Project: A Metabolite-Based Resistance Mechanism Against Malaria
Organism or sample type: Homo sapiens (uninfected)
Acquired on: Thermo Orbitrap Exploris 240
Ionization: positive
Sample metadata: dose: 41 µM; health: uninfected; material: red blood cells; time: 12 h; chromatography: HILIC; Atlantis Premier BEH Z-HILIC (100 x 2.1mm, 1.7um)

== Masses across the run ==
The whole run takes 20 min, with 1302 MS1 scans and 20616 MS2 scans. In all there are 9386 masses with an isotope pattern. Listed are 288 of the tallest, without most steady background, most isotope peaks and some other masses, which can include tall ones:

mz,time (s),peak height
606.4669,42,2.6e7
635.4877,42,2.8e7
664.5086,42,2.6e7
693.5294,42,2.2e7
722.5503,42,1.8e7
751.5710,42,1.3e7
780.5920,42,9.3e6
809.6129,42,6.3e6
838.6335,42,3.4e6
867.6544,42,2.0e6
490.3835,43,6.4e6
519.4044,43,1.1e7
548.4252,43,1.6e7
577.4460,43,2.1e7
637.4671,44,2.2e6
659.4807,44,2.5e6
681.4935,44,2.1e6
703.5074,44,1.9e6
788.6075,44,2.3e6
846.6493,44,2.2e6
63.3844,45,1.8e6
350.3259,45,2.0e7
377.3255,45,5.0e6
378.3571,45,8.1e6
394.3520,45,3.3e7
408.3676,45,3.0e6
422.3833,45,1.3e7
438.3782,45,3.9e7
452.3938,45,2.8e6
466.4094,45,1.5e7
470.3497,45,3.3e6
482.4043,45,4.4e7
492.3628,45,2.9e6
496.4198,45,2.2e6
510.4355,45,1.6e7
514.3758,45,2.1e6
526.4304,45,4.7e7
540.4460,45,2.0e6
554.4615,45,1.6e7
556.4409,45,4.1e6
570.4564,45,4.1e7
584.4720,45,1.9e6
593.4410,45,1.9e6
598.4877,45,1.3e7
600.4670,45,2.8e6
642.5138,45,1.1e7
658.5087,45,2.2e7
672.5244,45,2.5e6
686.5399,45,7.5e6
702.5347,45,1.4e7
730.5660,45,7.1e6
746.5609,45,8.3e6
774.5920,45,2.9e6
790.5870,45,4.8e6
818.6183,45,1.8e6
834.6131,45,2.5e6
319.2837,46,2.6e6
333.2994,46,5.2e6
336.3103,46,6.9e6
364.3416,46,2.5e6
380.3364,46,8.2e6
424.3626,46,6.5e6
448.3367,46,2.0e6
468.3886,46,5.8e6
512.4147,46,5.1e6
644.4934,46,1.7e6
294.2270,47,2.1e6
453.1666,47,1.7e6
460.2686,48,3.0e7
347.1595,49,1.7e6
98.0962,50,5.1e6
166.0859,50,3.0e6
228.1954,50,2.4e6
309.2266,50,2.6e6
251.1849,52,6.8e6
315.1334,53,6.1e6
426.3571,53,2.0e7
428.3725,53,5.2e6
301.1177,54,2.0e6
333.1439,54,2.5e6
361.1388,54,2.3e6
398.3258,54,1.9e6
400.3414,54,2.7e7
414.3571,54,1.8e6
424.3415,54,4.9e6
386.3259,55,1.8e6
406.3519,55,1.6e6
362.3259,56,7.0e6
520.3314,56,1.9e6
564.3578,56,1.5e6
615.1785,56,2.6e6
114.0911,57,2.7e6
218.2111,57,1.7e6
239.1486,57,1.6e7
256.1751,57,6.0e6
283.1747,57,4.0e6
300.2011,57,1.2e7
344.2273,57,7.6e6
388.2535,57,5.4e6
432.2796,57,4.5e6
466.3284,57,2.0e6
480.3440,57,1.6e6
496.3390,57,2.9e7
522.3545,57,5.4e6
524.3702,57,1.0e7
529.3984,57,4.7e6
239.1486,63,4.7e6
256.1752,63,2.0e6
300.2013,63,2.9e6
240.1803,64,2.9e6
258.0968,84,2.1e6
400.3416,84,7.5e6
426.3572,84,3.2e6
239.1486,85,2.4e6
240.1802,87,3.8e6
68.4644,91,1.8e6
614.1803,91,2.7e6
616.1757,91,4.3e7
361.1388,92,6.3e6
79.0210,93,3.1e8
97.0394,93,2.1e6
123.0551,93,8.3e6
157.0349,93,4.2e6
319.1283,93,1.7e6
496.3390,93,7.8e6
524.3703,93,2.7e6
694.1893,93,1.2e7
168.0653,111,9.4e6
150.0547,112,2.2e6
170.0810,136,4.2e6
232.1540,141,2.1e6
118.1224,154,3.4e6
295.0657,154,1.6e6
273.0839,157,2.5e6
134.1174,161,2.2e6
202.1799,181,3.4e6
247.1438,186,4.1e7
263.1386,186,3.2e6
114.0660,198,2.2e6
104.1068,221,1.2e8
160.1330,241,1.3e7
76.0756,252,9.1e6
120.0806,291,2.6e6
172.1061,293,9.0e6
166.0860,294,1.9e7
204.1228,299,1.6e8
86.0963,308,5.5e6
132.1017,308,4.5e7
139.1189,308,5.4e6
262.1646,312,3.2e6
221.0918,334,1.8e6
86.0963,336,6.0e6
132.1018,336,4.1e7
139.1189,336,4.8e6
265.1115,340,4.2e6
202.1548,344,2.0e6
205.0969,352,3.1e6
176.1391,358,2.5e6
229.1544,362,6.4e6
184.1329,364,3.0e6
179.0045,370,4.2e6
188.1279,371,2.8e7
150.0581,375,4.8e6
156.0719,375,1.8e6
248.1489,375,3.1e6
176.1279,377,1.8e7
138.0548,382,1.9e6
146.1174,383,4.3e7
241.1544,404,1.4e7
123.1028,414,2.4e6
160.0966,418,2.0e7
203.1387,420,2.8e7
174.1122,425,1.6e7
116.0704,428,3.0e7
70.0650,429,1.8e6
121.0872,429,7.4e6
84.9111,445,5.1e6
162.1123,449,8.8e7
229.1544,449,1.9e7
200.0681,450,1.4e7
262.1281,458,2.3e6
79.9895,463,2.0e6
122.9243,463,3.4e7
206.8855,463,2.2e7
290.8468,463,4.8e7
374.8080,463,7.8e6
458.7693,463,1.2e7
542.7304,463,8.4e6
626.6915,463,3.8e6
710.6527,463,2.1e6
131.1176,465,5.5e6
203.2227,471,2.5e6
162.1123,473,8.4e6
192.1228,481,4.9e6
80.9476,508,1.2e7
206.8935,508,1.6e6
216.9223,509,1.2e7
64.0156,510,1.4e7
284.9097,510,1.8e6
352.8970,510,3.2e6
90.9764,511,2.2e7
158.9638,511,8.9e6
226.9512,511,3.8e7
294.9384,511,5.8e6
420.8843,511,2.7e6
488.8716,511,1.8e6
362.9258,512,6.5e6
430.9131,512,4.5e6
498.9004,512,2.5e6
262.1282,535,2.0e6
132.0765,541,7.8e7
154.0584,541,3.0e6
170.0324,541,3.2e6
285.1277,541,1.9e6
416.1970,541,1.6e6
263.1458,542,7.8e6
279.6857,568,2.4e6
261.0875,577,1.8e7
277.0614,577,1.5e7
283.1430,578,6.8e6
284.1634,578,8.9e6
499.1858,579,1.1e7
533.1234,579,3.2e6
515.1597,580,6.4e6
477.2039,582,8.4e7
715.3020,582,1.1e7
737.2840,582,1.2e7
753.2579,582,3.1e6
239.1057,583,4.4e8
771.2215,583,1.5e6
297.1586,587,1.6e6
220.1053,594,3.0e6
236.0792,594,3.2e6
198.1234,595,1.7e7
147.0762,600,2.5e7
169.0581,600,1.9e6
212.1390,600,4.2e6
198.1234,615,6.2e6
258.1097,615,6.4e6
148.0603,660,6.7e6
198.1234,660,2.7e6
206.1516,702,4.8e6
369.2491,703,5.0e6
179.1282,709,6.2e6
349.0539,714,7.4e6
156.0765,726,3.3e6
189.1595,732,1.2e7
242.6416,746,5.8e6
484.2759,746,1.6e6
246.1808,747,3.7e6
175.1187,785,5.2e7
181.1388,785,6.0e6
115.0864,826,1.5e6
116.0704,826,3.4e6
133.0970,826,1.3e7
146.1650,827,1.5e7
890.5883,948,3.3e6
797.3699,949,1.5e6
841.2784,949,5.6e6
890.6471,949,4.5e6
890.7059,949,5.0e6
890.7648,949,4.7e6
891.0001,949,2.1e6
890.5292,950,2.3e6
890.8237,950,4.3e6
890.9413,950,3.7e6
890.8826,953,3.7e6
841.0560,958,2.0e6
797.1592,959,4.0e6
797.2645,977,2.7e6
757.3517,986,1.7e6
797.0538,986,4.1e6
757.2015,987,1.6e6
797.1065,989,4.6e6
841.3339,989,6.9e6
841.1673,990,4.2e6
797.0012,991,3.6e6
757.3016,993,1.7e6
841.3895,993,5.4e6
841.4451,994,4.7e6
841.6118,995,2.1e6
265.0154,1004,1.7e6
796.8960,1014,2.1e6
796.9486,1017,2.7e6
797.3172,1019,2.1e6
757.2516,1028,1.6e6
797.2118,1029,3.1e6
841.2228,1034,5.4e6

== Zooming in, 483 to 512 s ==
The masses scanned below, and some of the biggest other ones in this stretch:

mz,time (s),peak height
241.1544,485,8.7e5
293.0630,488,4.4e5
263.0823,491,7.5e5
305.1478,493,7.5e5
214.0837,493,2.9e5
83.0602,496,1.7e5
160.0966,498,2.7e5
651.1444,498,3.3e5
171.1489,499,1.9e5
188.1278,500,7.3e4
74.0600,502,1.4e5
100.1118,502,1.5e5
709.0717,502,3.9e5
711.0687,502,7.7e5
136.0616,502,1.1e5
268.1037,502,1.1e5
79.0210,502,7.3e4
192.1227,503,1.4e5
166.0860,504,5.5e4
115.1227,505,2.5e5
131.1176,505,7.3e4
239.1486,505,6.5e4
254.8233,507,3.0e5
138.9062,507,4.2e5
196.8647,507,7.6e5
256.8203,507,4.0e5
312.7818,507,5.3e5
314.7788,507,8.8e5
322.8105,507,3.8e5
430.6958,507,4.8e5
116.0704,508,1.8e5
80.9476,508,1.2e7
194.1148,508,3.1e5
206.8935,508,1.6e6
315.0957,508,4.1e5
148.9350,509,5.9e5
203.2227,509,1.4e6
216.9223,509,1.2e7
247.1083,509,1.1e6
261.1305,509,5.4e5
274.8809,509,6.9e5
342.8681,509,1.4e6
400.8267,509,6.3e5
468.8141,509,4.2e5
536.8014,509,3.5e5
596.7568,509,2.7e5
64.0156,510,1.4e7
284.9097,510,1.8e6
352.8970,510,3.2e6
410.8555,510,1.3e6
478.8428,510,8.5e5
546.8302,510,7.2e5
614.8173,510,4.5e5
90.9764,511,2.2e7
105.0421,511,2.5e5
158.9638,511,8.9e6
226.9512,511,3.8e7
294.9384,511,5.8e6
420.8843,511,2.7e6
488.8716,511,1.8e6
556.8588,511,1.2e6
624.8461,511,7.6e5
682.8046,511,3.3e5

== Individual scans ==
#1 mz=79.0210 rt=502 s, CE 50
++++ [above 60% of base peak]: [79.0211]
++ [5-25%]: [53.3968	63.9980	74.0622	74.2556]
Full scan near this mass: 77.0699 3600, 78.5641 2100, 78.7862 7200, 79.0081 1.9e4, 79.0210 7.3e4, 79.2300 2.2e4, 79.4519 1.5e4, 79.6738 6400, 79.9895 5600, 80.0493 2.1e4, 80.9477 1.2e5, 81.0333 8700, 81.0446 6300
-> Composition C2H7OS+; not identified further.

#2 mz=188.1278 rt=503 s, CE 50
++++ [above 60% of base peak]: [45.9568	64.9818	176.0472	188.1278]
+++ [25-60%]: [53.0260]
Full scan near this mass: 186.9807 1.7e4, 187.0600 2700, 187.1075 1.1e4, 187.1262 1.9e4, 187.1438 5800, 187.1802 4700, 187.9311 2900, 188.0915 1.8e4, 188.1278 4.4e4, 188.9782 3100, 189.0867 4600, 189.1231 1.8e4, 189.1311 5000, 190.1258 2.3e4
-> Ion formula probably C9H18NO3+. Much of the strong signal is not assigned to this ion.

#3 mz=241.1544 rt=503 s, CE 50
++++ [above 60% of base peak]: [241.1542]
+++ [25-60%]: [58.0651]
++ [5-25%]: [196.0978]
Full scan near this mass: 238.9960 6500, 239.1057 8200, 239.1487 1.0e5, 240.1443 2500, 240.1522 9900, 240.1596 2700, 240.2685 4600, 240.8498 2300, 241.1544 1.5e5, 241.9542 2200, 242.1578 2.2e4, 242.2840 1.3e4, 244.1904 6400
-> Composition C12H21N2O3+; not identified further. This scan alone may not settle the call. Estimated probability 0.91.
Fragment ions:
58.0651 C3H8N+ (C9H13NO3 lost)
241.1542 C12H21N2O3+ precursor

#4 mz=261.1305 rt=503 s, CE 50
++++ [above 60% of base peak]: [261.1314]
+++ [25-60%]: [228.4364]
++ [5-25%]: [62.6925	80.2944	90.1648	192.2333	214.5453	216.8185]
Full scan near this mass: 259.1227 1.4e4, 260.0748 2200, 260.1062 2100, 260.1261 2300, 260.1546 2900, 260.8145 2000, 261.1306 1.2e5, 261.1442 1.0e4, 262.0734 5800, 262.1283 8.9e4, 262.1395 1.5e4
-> Ion formula probably C10H22NaO6+. This ion alone may not settle the call. Much of the strong signal is not assigned to this ion.

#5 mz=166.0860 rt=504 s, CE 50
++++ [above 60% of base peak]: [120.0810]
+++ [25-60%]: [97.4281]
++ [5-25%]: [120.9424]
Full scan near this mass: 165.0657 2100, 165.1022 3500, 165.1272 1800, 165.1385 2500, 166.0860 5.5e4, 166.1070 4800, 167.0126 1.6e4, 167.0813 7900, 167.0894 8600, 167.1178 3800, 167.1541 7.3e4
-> C9H12NO2+; most likely C9H11NO2 as [M+H]+. No structure assigned. This scan alone may not settle the call. Estimated probability 0.78.
Fragment ions:
120.0810 C8H10N+ (CH2O2 lost)
Ranked candidates for C9H11NO2 [M+H]+:
0.13 Phenylalanine, NC(Cc1ccccc1)C(=O)O
0.87 something else

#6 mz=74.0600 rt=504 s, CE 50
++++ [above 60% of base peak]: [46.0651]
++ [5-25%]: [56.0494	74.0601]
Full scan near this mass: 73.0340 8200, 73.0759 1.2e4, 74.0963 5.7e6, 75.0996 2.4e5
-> Tentatively Dimethylformamide, CN(C)C=O (C3H7NO, [M+H]+). Estimated probability 0.53. The spectrum may be mixed.
Fragment ions:
46.0651 C2H8N+ (CO lost)
56.0494 C3H6N+ (H2O lost)
74.0601 C3H8NO+ precursor
Ranked candidates for C3H7NO [M+H]+:
0.53 Dimethylformamide, CN(C)C=O
0.13 N-Methylacetamide, CNC(C)=O
0.04 Aminoacetone, CC(=O)CN
0.03 Propanamide, CCC(N)=O
0.27 something else

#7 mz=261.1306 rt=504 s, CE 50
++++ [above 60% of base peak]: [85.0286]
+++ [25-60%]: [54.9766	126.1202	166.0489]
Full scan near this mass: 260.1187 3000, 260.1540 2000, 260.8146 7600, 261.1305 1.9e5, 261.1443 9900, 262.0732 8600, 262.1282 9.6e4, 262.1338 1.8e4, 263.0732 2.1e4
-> Ion formula probably C10H22NaO6+. This ion alone may not settle the call. Estimated probability 0.84.
Fragment ions:
85.0286 C4H5O2+

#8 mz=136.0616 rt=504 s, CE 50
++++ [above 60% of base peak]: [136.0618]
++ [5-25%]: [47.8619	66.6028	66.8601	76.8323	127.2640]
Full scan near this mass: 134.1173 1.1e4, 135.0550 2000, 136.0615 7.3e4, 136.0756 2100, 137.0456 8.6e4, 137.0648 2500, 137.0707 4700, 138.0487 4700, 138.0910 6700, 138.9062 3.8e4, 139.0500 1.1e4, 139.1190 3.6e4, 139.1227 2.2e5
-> Composition C5H6N5+; not identified further. This scan alone may not settle the call.

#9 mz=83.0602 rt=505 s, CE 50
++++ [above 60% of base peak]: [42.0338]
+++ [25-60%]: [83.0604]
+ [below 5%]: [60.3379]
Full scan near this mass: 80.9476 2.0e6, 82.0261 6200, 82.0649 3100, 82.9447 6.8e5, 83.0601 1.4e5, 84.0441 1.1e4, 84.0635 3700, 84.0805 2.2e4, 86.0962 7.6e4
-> Composition C4H7N2+; not identified further. This scan alone may not settle the call. Estimated probability 0.98. The spectrum may be mixed.
Fragment ions:
42.0338 C2H4N+ (C2H3N lost)
83.0604 C4H7N2+ precursor

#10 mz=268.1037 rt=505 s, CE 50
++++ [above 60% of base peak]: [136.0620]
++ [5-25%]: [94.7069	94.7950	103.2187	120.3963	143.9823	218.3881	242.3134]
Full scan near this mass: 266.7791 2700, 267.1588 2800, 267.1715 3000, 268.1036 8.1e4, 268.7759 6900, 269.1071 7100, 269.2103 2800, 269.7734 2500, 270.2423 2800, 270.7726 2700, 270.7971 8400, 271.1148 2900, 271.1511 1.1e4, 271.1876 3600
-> Composition C10H14N5O4+; not identified further. This scan alone may not settle the call. Much of the strong signal is not assigned to this ion.

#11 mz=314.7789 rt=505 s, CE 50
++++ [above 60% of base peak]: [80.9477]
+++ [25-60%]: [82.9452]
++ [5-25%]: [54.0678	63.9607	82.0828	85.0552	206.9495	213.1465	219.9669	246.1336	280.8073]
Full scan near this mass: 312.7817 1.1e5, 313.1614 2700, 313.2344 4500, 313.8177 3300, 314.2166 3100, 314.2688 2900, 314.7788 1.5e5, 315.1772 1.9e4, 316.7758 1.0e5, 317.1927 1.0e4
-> Likely inorganic or metal-containing ion. Estimated probability 0.65.

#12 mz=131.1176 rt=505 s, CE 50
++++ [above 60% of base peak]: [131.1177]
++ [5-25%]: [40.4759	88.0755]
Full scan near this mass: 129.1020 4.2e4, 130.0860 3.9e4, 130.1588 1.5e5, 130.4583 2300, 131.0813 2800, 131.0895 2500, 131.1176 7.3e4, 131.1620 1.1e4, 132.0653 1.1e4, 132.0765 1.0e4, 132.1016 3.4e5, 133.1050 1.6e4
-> C6H15N2O+; most likely C6H14N2O as [M+H]+. No structure assigned. This scan alone may not settle the call. Estimated probability 0.73.
Fragment ions:
88.0755 C4H10NO+ (C2H5N lost)
131.1177 C6H15N2O+ precursor

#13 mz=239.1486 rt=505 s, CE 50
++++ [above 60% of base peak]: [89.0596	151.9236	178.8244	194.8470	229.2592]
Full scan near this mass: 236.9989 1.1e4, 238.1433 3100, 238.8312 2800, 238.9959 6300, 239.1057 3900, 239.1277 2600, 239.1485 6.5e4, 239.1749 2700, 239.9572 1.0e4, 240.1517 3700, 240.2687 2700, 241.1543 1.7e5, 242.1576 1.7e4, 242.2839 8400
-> Ion formula probably C10H23O6+. Much of the strong signal is not assigned to this ion.

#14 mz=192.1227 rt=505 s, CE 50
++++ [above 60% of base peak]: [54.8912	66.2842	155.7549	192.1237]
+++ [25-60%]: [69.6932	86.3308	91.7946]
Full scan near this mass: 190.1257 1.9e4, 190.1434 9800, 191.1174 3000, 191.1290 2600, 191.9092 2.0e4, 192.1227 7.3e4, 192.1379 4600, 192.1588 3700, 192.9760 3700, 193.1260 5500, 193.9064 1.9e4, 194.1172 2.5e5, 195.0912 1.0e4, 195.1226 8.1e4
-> Composition C8H18NO4+; not identified further. This scan alone may not settle the call. Much of the strong signal is not assigned to this ion.

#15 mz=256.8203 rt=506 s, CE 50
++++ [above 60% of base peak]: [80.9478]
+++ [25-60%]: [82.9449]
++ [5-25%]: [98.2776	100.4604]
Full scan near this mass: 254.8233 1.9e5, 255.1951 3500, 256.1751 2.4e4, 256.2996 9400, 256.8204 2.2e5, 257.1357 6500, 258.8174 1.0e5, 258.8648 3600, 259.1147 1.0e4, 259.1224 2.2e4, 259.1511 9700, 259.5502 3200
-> Likely inorganic or metal-containing ion. This scan alone may not settle the call. Estimated probability 0.78.

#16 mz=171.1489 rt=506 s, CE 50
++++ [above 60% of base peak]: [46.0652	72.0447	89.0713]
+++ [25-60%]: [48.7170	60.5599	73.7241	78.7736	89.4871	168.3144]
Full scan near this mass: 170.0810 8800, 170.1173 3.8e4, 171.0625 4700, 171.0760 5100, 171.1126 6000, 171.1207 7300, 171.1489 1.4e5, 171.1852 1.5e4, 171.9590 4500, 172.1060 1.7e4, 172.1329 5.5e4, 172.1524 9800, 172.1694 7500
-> C9H18N2O, seen as [M+H]+; assigned to 3-Cyclohexyl-1,1-dimethylurea, CN(C)C(=O)NC1CCCCC1. Much of the strong signal is not assigned to this ion.

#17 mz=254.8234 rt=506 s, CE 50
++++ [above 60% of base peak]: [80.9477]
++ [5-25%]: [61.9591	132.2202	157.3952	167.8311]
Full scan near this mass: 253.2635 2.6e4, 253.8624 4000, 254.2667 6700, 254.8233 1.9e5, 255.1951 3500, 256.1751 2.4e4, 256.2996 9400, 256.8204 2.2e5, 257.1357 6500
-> Probably not a sample metabolite as such: salt cluster ion, Cl4Na5+. This scan alone may not settle the call. Estimated probability 0.95.

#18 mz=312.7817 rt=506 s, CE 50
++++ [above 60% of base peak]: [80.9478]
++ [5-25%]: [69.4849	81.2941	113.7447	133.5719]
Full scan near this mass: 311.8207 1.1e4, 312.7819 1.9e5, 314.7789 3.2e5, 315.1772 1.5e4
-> Likely inorganic or metal-containing ion. This scan alone may not settle the call. Estimated probability 0.78.

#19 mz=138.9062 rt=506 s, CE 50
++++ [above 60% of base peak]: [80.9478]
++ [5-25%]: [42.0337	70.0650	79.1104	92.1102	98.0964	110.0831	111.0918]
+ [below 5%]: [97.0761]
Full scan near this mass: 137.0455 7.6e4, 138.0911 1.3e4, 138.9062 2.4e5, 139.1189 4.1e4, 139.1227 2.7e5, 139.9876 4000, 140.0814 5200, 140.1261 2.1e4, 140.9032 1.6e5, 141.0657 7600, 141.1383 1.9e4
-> Formula: undetermined. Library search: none. The spectrum may be mixed.

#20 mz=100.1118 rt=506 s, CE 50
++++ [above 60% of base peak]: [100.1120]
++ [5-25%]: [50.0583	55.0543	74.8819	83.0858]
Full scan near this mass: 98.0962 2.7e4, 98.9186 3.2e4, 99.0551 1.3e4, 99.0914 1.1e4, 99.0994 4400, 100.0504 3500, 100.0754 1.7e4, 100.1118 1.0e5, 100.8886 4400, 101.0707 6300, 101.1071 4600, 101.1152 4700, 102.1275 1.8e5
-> Composition C6H14N+; not identified further. Estimated probability 1.00.
Fragment ions:
55.0543 C4H7+ (C2H7N lost)
83.0858 C6H11+ (NH3 lost)
100.1120 C6H14N+ precursor

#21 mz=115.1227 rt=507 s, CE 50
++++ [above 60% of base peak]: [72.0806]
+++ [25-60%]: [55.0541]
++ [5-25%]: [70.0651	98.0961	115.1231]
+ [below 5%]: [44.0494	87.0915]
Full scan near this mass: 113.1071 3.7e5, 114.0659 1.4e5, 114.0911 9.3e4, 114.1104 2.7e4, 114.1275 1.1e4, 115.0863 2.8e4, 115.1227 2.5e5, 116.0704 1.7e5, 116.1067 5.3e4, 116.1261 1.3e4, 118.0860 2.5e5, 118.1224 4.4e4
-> C6H15N2+; most likely C6H14N2 as [M+H]+. No structure assigned. Estimated probability 0.74.
Fragment ions:
44.0494 C2H6N+ (C4H9N lost)
55.0541 C4H7+ (C2H8N2 lost)
70.0651 C4H8N+ (C2H7N lost)
72.0806 C4H10N+ (C2H5N lost)
87.0915 C4H11N2+ (C2H4 lost)
98.0961 C6H12N+ (NH3 lost)
115.1231 C6H15N2+ precursor
Ranked candidates for C6H14N2 [M+H]+:
0.05 2,4,5-trimethylimidazolidine, CC1NC(C)C(C)N1
0.04 2-methyl-1,3-diazepane, CC1NCCCCN1
0.04 N'-ethenylbutane-1,4-diamine, C=CNCCCCN
0.03 2-(aziridin-1-yl)-2-methylpropan-1-amine, CC(C)(CN)N1CC1
0.84 something else

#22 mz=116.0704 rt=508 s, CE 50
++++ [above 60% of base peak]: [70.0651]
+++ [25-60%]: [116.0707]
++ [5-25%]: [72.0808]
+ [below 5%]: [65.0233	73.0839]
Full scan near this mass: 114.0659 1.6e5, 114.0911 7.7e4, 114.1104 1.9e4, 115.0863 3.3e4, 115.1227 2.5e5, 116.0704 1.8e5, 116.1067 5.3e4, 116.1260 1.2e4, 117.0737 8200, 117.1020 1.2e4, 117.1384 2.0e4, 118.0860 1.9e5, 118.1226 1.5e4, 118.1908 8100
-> C5H9NO2, seen as [M+H]+; assigned to Proline, O=C(O)C1CCCN1. Estimated probability 0.96. Class: Carboxylic acids and derivatives.
Fragment ions:
70.0651 C4H8N+ pyrrolinium (proline/pyrrolidine immonium)
72.0808 C4H10N+ (CO2 lost)
116.0707 C5H10NO2+ precursor
Ranked candidates for C5H9NO2 [M+H]+:
0.96 Proline, O=C(O)C1CCCN1
0.04 something else

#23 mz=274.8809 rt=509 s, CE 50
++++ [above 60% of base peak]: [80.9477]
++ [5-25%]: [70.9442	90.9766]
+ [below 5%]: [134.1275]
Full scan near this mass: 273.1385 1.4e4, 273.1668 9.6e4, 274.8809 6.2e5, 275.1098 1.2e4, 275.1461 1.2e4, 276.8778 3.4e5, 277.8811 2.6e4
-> Likely inorganic or metal-containing ion. Estimated probability 0.65.

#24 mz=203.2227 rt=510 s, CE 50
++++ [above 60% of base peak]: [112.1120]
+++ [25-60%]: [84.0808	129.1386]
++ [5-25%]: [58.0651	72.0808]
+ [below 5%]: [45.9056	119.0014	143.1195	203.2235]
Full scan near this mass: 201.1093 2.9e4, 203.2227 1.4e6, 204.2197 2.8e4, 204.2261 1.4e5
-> Neutral formula C10H26N4 ([M+H]+); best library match Spermine, SMILES NCCCNCCCCNCCCN. Stereochemistry is not determined. Belongs to Organic nitrogen compounds / Organonitrogen compounds.
Fragment ions:
58.0651 C3H8N+ (C7H19N3 lost)
72.0808 C4H10N+ (C6H17N3 lost)
84.0808 C5H10N+
129.1386 C7H17N2+ from *CCCCNCCCN
203.2235 C10H27N4+ precursor

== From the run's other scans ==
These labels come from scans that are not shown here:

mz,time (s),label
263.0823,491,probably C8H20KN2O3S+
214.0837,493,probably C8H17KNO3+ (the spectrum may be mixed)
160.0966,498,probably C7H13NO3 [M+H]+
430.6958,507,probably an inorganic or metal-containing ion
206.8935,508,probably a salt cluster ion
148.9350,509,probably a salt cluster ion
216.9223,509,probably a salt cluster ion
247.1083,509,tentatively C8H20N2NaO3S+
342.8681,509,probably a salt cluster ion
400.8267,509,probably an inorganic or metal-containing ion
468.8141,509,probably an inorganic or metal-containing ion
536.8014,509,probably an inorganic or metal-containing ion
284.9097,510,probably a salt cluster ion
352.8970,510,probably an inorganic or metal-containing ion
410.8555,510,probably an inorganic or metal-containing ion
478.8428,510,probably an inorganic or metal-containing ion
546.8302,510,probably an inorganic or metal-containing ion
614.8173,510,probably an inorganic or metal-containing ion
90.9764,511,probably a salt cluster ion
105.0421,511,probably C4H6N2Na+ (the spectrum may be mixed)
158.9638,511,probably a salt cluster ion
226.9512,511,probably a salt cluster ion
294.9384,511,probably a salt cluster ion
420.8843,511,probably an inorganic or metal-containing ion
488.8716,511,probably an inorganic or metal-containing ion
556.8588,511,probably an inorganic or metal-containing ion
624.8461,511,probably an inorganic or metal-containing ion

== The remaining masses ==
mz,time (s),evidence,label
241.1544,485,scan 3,probably C12H21N2O3+
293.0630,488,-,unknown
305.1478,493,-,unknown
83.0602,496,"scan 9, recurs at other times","probably C4H7N2+ (the spectrum may be mixed) (perhaps background, or a peak's tail)"
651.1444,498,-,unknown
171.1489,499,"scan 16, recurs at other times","likely 3-Cyclohexyl-1,1-dimethylurea, C9H18N2O [M+H]+ (the spectrum may be mixed) (perhaps background, or a peak's tail)"
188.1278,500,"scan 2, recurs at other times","tentatively C9H18NO3+ (the spectrum may be mixed) (perhaps background, or a peak's tail)"
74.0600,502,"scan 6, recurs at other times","tentatively Dimethylformamide, C3H7NO [M+H]+ (the spectrum may be mixed), usually a lab contaminant (perhaps background, or a peak's tail)"
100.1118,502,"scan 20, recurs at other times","C6H14N+ (perhaps background, or a peak's tail)"
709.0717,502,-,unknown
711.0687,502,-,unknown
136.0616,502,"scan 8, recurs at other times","probably C5H6N5+ (perhaps background, or a peak's tail)"
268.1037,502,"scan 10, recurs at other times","probably C10H14N5O4+ (the spectrum may be mixed) (perhaps background, or a peak's tail)"
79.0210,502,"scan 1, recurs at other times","probably C2H7OS+ (perhaps background, or a peak's tail)"
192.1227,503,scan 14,probably C8H18NO4+ (the spectrum may be mixed)
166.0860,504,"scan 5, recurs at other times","probably C9H11NO2 [M+H]+ (perhaps background, or a peak's tail)"
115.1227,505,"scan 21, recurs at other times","probably C6H14N2 [M+H]+ (perhaps background, or a peak's tail)"
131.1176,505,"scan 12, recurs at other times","probably C6H14N2O [M+H]+ (perhaps background, or a peak's tail)"
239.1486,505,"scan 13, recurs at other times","tentatively C10H23O6+ (the spectrum may be mixed) (perhaps background, or a peak's tail)"
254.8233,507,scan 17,probably a salt cluster ion
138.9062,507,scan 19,unknown
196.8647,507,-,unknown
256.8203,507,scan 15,probably an inorganic or metal-containing ion
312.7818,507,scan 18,probably an inorganic or metal-containing ion
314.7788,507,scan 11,probably an inorganic or metal-containing ion
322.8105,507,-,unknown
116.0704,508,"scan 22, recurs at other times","Proline, C5H9NO2 [M+H]+ (perhaps background, or a peak's tail)"
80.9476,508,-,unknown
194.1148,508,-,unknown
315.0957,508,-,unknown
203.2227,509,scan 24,"putatively Spermine, C10H26N4 [M+H]+"
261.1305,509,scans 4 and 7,tentatively C10H22NaO6+ (the spectrum may be mixed)
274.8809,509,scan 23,probably an inorganic or metal-containing ion
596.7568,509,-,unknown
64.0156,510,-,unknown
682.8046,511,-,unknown